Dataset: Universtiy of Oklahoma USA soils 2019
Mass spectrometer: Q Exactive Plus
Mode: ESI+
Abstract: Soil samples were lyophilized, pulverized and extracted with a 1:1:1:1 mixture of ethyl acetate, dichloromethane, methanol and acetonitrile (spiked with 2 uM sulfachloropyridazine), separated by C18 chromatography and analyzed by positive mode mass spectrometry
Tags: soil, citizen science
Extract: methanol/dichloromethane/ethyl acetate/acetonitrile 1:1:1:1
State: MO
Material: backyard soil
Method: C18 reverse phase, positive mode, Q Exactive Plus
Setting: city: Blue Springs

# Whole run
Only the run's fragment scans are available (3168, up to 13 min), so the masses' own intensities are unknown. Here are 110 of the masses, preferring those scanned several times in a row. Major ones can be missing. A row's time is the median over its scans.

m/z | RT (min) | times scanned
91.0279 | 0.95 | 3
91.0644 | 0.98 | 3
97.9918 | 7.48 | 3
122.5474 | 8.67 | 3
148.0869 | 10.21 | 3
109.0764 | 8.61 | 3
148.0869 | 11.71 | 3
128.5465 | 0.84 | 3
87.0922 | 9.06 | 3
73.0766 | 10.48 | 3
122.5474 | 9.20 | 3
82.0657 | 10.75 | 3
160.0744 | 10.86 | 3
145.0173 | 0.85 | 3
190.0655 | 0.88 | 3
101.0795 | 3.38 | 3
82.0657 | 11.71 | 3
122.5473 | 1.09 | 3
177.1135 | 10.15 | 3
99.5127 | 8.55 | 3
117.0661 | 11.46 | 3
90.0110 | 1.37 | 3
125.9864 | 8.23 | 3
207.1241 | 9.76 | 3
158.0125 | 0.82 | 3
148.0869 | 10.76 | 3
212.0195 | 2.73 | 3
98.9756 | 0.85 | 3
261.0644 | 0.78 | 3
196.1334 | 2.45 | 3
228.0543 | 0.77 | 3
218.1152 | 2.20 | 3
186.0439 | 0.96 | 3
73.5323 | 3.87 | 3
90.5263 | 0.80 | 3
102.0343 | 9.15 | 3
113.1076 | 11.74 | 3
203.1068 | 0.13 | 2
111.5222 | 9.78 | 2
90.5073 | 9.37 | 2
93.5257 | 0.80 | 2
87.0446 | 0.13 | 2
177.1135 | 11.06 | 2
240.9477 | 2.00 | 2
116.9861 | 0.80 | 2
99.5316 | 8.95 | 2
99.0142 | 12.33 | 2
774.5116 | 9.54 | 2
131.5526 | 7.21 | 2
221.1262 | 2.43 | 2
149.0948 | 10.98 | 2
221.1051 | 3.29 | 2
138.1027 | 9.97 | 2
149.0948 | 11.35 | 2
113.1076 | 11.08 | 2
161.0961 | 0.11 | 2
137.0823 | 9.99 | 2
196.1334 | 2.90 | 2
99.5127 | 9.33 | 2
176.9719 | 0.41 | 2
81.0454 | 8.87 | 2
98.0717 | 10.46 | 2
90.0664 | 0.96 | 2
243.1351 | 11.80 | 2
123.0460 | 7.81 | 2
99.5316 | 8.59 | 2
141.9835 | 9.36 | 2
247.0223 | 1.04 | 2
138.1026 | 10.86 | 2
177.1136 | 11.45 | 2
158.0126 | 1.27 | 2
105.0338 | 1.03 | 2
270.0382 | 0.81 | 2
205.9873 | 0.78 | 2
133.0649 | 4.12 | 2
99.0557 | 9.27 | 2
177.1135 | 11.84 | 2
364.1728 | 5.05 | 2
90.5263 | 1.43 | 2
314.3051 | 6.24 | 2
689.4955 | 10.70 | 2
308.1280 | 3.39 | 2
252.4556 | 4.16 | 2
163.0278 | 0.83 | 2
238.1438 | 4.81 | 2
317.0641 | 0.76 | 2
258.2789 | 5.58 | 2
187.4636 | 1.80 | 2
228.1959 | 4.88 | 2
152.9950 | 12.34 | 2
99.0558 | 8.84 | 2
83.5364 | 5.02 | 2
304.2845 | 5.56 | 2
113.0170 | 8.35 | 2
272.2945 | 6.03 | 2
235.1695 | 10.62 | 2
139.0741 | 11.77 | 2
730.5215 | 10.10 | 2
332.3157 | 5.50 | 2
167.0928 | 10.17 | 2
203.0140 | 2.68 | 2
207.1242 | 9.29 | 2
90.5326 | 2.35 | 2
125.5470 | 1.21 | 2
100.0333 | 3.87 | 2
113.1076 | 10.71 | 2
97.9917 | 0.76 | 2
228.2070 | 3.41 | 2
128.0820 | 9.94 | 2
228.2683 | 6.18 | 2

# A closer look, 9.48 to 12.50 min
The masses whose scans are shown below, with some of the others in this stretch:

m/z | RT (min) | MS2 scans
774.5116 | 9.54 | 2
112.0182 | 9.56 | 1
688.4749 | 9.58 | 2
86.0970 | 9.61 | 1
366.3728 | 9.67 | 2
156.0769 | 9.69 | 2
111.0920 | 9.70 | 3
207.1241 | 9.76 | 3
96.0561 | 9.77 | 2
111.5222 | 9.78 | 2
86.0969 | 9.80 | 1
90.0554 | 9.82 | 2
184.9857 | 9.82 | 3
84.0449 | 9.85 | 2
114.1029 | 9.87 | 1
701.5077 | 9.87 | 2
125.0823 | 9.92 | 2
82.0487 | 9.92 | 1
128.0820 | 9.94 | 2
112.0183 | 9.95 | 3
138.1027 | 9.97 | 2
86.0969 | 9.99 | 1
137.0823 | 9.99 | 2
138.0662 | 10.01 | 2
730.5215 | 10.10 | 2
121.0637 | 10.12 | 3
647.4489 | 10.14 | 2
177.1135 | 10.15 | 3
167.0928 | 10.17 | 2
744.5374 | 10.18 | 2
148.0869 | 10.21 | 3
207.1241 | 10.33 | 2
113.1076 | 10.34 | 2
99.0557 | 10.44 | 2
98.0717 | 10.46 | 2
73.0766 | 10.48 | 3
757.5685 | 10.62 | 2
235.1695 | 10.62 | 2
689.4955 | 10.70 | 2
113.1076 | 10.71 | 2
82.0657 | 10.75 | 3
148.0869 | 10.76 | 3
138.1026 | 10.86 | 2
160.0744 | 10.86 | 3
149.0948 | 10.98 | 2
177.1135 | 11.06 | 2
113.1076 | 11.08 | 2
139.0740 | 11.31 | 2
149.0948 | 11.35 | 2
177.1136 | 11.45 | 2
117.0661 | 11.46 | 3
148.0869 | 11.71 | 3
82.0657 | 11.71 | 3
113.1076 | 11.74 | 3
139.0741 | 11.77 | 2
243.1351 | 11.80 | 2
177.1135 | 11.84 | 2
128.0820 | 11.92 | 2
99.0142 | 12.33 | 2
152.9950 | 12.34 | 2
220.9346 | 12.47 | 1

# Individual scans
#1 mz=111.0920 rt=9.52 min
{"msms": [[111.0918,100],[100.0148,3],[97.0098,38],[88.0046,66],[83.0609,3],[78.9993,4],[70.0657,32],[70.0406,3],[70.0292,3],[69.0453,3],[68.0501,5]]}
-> The ion is C6H11N2+.

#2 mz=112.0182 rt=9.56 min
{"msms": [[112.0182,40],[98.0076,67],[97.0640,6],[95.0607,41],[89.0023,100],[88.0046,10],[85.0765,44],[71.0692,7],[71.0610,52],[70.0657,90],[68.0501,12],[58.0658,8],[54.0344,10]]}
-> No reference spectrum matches. No formula scored well.

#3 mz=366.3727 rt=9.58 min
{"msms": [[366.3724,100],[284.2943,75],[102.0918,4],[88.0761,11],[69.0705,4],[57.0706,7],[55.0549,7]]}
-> [M+H]+ of C24H47NO; probably N-cyclohexyloctadecanamide, CCCCCCCCCCCCCCCCCC(=O)NC1CCCCC1 or a near isomer. (p = 0.71).
Peaks:
- 366.3724 C24H48NO+ precursor
- 284.2943 C18H38NO+ loss of C6H10
- 102.0918 C5H12NO+
- 88.0761 C4H10NO+
- 69.0705 C5H9+
- 57.0706 C4H9+
- 55.0549 C4H7+

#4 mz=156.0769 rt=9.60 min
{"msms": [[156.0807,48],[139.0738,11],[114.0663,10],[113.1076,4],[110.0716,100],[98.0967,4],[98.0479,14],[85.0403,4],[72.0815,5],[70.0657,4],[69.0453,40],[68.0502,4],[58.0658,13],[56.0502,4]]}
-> Likely histidine, NC(Cc1c[nH]cn1)C(=O)O (C6H9N3O2, [M+H]+). (p = 0.76).
Peaks:
- 139.0738 C6H9N3O+•
- 114.0663 C4H8N3O+ loss of C2H2O
- 110.0716 C5H8N3+ histidine immonium
- 85.0403 C3H5N2O+ loss of C3H5NO
- 72.0815 C4H10N+ loss of C2N2O2
- 70.0657 C4H8N+ loss of C2H2N2O2
- 69.0453 C3H5N2+ loss of C3H5NO2
- 68.0502 C4H6N+ loss of C2H4N2O2
- 58.0658 C3H8N+ loss of C3H2N2O2
- 56.0502 C3H6N+ loss of C3H4N2O2
Candidates for C6H9N3O2 [M+H]+, with the chance of each:
- histidine, NC(Cc1c[nH]cn1)C(=O)O (0.76)
- none of these (0.24)

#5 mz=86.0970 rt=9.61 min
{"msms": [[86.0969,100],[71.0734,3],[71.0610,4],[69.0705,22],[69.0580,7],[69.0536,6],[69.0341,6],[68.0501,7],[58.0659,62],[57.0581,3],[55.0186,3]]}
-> Likely formula C5H11N ([M+H]+, ion C5H12N+). (p = 0.78).
Peaks:
- 86.0969 C5H12N+ precursor
- 69.0705 C5H9+ loss of NH3
- 58.0659 C3H8N+ loss of C2H4

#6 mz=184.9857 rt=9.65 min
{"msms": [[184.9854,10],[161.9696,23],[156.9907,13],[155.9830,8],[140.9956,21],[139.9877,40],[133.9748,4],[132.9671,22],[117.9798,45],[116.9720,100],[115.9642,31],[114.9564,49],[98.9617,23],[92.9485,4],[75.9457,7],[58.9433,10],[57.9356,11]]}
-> Reads as inorganic or metal-containing ion. (p = 0.80)

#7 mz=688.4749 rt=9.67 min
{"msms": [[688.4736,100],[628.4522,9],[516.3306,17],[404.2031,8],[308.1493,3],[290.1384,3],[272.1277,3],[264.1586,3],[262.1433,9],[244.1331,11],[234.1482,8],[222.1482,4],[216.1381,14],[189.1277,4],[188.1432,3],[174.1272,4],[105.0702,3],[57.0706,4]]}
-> Tentative composition C38H67NNaO8+. Another ion of the same compound would help confirm this. (p = 0.59).
Peaks:
- 688.4736 C38H67NNaO8+ precursor
- 516.3306 C28H47NNaO6+ loss of C10H20O2
- 264.1586 C13H23NNaO3+
- 244.1331 C15H18NO2+
- 234.1482 C12H21NNaO2+
- 222.1482 C11H21NNaO2+
- 216.1381 C14H18NO+
- 189.1277 C13H17O+
- 188.1432 C13H18N+
- 105.0702 C8H9+
- 57.0706 C4H9+

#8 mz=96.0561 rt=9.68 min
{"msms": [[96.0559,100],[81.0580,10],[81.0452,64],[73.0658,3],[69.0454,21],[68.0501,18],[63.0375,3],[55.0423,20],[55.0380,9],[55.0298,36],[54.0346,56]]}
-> Tentative composition C4H6N3+. (p = 0.70).
Peaks:
- 96.0559 C4H6N3+ precursor
- 69.0454 C3H5N2+ loss of HCN
- 55.0298 C2H3N2+ loss of C2H3N
- 54.0346 C3H4N+ loss of CH2N2
Candidates for C4H5N3 [M+H]+, with the chance of each:
- 2-aminopyrimidine, Nc1ncccn1 (0.14)
- none of these (0.86)

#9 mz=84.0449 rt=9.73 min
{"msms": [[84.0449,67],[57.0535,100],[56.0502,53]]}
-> Tentative composition C4H6NO+. The call may need more than this one scan.

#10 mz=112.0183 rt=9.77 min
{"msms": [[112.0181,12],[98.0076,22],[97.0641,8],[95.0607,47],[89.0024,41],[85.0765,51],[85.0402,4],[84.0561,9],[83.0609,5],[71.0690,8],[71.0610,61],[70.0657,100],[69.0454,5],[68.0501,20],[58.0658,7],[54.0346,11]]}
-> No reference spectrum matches. No formula scored well.

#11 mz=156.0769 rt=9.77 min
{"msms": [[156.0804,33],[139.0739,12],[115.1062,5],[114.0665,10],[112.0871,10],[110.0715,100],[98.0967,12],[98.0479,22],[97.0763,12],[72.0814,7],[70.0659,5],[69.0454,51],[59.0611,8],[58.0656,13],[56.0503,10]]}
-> Likely histidine, NC(Cc1c[nH]cn1)C(=O)O (C6H9N3O2, [M+H]+). (p = 0.75).
Peaks:
- 139.0739 C6H9N3O+•
- 114.0665 C4H8N3O+ loss of C2H2O
- 112.0871 C5H10N3+ loss of CO2
- 110.0715 C5H8N3+ histidine immonium
- 97.0763 C5H9N2+ loss of CHNO2
- 72.0814 C4H10N+ loss of C2N2O2
- 70.0659 C4H8N+ loss of C2H2N2O2
- 69.0454 C3H5N2+ loss of C3H5NO2
- 59.0611 C2H7N2+ loss of C4H3NO2
- 58.0656 C3H8N+ loss of C3H2N2O2
- 56.0503 C3H6N+ loss of C3H4N2O2
Candidates for C6H9N3O2 [M+H]+, with the chance of each:
- histidine, NC(Cc1c[nH]cn1)C(=O)O (0.75)
- none of these (0.25)

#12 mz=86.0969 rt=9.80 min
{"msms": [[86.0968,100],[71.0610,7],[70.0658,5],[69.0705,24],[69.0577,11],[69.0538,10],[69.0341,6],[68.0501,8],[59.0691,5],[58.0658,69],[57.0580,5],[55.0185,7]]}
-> Likely formula C5H11N ([M+H]+, ion C5H12N+). (p = 0.78).
Peaks:
- 86.0968 C5H12N+ precursor
- 70.0658 C4H8N+ loss of CH4
- 69.0705 C5H9+ loss of NH3
- 58.0658 C3H8N+ loss of C2H4
Candidates for C5H11N [M+H]+, with the chance of each:
- pentan-3-imine, CCC(=N)CC (0.06)
- pentan-2-imine, CCCC(C)=N (0.04)
- none of these (0.90)

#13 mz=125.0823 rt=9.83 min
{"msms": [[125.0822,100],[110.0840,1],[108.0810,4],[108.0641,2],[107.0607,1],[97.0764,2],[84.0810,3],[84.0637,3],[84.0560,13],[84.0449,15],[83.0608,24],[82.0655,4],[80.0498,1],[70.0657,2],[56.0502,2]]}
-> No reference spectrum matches. No formula scored well. Fragments with one fitting formula: 108.0810 C7H10N+, 97.0764 C5H9N2+, 84.0810 C5H10N+, 84.0449 C4H6NO+, 83.0608 C4H7N2+, 82.0655 C5H8N+, 70.0657 C4H8N+, 56.0502 C3H6N+.

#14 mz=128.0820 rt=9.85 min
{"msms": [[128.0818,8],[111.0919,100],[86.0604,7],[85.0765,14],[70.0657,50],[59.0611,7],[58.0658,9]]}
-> Tentative composition C5H10N3O+. Much of the strong signal is not assigned to this ion.

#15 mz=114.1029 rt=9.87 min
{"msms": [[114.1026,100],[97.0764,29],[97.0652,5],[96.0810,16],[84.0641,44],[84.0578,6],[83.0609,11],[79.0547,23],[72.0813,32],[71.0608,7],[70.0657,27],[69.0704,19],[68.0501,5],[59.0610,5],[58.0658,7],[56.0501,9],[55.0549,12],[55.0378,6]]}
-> The ion is C5H12N3+. (p = 0.99).
Peaks:
- 114.1026 C5H12N3+ precursor
- 97.0764 C5H9N2+ loss of NH3
- 83.0609 C4H7N2+ loss of CH5N
- 72.0813 C4H10N+ loss of CH2N2
- 71.0608 C3H7N2+ loss of C2H5N
- 70.0657 C4H8N+ loss of CH4N2
- 68.0501 C4H6N+ loss of CH6N2
- 59.0610 C2H7N2+ loss of C3H5N
- 58.0658 C3H8N+ loss of C2H4N2
- 56.0501 C3H6N+ loss of C2H6N2
- 55.0549 C4H7+ loss of CH5N3

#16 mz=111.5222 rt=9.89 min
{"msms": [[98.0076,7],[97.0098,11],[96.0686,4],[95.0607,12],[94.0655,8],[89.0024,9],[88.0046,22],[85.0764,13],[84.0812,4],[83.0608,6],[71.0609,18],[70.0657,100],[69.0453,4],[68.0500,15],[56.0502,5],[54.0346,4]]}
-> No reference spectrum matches. No formula scored well.

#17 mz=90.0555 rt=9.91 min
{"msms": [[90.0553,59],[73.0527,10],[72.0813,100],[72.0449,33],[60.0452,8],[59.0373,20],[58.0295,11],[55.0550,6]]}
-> Tentative composition C3H8NO2+.

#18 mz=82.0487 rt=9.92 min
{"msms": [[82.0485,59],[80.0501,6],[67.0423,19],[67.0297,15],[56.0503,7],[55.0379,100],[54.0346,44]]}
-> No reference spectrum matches. No formula scored well. Losses from the precursor: HCN to 55.0379.

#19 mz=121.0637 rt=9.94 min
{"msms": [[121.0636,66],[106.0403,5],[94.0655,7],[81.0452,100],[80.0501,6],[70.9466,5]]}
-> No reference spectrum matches. No formula scored well. Fragments with one fitting formula: 106.0403 C5H4N3+, 81.0452 C4H5N2+, 80.0501 C5H6N+.

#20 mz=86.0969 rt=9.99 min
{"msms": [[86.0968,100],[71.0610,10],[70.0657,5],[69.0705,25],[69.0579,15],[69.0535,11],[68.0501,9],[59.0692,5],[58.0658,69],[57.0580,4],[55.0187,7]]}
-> Likely formula C5H11N ([M+H]+, ion C5H12N+). (p = 0.78).
Peaks:
- 86.0968 C5H12N+ precursor
- 70.0657 C4H8N+ loss of CH4
- 69.0705 C5H9+ loss of NH3
- 58.0658 C3H8N+ loss of C2H4
Candidates for C5H11N [M+H]+, with the chance of each:
- pentan-3-imine, CCC(=N)CC (0.06)
- pentan-2-imine, CCCC(C)=N (0.04)
- none of these (0.90)

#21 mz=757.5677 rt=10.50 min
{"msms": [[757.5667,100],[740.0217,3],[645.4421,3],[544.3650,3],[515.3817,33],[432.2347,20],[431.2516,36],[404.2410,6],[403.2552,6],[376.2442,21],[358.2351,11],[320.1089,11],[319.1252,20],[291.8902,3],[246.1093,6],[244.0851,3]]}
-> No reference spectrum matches. Ranked ion formulas (unconfirmed): C40H77N4O9+ 0.11.

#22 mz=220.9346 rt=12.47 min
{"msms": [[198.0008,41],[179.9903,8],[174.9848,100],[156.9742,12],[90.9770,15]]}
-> Reads as inorganic or metal-containing ion. (p = 0.80)

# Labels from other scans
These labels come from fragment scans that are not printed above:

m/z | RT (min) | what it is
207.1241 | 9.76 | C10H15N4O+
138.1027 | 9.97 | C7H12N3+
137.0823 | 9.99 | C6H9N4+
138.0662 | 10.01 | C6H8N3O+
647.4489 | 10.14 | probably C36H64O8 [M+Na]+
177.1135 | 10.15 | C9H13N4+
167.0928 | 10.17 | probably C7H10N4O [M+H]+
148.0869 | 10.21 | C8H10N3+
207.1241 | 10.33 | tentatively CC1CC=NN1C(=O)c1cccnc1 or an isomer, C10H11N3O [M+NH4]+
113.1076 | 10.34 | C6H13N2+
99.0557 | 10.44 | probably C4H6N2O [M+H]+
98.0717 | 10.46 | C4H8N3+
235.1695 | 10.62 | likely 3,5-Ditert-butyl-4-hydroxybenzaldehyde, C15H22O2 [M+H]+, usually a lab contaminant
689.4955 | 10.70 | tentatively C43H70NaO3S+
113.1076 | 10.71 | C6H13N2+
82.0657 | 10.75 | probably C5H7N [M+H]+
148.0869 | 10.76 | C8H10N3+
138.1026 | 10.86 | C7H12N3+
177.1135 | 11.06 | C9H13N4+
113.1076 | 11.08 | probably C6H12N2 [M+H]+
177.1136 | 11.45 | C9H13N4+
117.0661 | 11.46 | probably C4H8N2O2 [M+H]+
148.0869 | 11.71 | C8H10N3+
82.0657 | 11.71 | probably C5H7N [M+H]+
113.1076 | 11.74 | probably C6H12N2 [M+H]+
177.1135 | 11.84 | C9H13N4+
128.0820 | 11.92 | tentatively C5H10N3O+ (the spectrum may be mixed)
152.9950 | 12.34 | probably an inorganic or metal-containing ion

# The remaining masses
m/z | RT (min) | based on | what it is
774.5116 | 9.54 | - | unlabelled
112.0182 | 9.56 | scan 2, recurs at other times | unlabelled (perhaps background, or a peak's tail)
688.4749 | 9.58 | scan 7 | tentatively C38H67NNaO8+
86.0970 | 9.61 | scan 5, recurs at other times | probably C5H11N [M+H]+ (perhaps background, or a peak's tail)
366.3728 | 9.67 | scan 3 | likely N-cyclohexyloctadecanamide or an isomer, C24H47NO [M+H]+, usually a lab contaminant
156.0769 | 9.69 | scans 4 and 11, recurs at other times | likely histidine, C6H9N3O2 [M+H]+ (perhaps background, or a peak's tail)
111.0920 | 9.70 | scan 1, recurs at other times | probably C6H11N2+ (perhaps background, or a peak's tail)
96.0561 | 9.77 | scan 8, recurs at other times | tentatively C4H6N3+ (perhaps background, or a peak's tail)
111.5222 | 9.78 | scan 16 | unlabelled
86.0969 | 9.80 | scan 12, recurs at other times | probably C5H11N [M+H]+ (perhaps background, or a peak's tail)
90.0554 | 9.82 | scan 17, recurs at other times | tentatively C3H8NO2+ (perhaps background, or a peak's tail)
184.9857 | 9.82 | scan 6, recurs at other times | probably an inorganic or metal-containing ion (perhaps background, or a peak's tail)
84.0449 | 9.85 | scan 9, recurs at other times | tentatively C4H6NO+ (perhaps background, or a peak's tail)
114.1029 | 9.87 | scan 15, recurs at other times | C5H12N3+ (perhaps background, or a peak's tail)
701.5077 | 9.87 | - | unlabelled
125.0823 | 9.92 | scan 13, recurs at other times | unlabelled (perhaps background, or a peak's tail)
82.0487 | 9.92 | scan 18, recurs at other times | unlabelled (perhaps background, or a peak's tail)
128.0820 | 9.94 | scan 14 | tentatively C5H10N3O+ (the spectrum may be mixed)
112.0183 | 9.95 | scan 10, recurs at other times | unlabelled (perhaps background, or a peak's tail)
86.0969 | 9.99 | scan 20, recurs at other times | probably C5H11N [M+H]+ (perhaps background, or a peak's tail)
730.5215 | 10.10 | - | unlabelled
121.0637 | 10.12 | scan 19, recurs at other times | unlabelled (perhaps background, or a peak's tail)
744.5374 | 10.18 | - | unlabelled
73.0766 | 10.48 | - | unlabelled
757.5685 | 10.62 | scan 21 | unlabelled
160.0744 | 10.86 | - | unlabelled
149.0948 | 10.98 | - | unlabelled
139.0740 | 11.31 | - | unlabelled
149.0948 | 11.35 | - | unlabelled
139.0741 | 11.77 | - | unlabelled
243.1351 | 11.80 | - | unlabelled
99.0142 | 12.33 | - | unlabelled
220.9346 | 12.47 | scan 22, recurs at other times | probably an inorganic or metal-containing ion (perhaps background, or a peak's tail)